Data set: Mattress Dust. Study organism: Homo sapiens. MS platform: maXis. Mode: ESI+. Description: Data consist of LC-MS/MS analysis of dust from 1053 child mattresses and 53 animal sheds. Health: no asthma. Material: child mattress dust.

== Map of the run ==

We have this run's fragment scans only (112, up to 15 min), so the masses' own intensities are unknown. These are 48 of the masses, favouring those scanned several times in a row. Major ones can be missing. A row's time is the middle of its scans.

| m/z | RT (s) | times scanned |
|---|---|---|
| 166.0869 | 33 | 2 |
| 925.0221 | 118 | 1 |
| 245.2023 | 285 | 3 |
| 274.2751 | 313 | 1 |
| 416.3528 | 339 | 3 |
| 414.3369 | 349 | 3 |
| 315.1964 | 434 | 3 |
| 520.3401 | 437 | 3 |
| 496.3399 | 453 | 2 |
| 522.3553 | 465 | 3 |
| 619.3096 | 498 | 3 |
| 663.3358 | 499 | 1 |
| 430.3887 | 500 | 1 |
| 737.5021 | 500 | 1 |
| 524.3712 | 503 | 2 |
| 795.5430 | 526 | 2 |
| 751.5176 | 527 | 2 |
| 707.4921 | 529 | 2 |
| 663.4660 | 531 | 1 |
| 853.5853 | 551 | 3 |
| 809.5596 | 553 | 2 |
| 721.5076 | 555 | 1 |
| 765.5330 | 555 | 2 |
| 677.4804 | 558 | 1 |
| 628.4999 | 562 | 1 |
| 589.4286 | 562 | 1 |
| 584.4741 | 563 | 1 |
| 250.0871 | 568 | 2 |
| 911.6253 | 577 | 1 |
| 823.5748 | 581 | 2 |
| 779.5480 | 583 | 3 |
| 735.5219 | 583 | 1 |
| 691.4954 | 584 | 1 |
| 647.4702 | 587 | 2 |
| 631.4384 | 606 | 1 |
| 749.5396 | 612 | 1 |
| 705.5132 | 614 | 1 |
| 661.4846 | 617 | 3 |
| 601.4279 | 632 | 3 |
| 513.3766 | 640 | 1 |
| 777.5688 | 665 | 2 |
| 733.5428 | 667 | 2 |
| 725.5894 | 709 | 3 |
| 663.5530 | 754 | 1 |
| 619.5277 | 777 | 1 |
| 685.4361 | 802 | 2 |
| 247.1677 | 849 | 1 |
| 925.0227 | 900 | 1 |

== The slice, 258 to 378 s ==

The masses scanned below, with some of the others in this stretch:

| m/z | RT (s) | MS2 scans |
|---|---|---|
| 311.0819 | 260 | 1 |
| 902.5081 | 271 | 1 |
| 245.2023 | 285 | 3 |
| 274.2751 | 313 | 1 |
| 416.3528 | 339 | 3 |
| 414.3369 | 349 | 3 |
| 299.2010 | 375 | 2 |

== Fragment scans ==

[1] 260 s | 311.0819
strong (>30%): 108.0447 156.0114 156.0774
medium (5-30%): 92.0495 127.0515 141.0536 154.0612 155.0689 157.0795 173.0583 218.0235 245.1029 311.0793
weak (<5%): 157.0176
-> Sulfadimethoxine, COc1cc(NS(=O)(=O)c2ccc(N)cc2)nc(OC)n1 or a close isomer (C12H14N4O4S, [M+H]+). Confidence 0.98. Likely class: Benzene and substituted derivatives.
Peaks: 92.0495: C6H6N+; 108.0447: C6H6NO+; 127.0515: C5H7N2O2+; 154.0612: C6H8N3O2+; 156.0114: C6H6NO2S+; 156.0774: C6H10N3O2+; 218.0235: C6H8N3O4S+ (loss of C6H7N); 245.1029: C12H13N4O2+ (loss of H2O2S); 311.0793: C12H15N4O4S+ (precursor)
Candidates for C12H14N4O4S [M+H]+, with the chance of each: 0.39 Sulfadimethoxine, COc1cc(NS(=O)(=O)c2ccc(N)cc2)nc(OC)n1; 0.09 sulphamoprine, COc1cc(OC)nc(NS(=O)(=O)c2ccc(N)cc2)n1; 0.05 Sulfadoxine, COc1ncnc(NS(=O)(=O)c2ccc(N)cc2)c1OC; 0.47 none of these

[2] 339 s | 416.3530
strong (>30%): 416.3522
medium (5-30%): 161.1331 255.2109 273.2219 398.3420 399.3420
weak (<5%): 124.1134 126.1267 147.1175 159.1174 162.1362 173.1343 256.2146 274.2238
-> Formula C27H45NO2, ion [M+H]+. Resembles Tomatidine (CC1CCC2(NC1)OC1CC3C4CCC5CC(O)CCC5(C)C4CCC3(C)C1C2C) but not peak for peak; possibly an isomer. Belongs to Lipids and lipid-like molecules > Steroids and steroid derivatives.
Peaks: 124.1134: C8H14N+; 126.1267: C8H16N+; 147.1175: C11H15+; 159.1174: C12H15+; 161.1331: C12H17+; 255.2109: C19H27+; 273.2219: C19H29O+; 398.3420: C27H44NO+ (loss of H2O); 416.3522: C27H46NO2+ (precursor)

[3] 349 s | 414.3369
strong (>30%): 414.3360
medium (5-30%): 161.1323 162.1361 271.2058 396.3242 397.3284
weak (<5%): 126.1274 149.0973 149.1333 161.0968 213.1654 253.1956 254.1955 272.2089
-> C27H43NO2, [M+H]+: Solasodine or an isomer (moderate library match). CC1CCC2(NC1)OC1CC3C4CC=C5CC(O)CCC5(C)C4CCC3(C)C1C2C. Compound class: Lipids and lipid-like molecules > Steroids and steroid derivatives.
Peaks: 126.1274: C8H16N+; 253.1956: C19H25+; 271.2058: C19H27O+; 396.3242: C27H42NO+ (loss of H2O); 414.3360: C27H44NO2+ (precursor)

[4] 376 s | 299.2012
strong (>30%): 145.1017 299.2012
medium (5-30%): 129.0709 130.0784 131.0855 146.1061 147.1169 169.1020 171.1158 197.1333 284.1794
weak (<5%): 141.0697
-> Composition C20H27O2+; not identified further. Confidence 1.00.
Peaks: 129.0709: C10H9+; 131.0855: C10H11+; 141.0697: C11H9+; 145.1017: C11H13+; 147.1169: C11H15+; 169.1020: C13H13+; 171.1158: C13H15+; 197.1333: C15H17+; 299.2012: C20H27O2+ (precursor)

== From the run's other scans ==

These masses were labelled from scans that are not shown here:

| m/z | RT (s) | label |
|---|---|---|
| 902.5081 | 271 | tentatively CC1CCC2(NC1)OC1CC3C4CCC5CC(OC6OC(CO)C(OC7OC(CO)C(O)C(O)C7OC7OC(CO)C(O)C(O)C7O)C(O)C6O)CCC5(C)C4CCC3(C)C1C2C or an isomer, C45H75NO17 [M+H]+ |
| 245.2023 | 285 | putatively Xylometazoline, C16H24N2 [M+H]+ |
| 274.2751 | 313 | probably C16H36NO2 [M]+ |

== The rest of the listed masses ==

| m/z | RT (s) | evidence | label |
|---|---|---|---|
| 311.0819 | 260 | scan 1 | Sulfadimethoxine or an isomer, C12H14N4O4S [M+H]+, often an added standard |
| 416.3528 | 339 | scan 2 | tentatively Tomatidine or an isomer, C27H45NO2 [M+H]+ |
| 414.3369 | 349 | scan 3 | tentatively Solasodine or an isomer, C27H43NO2 [M+H]+ |
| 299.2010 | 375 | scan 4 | C20H27O2+ |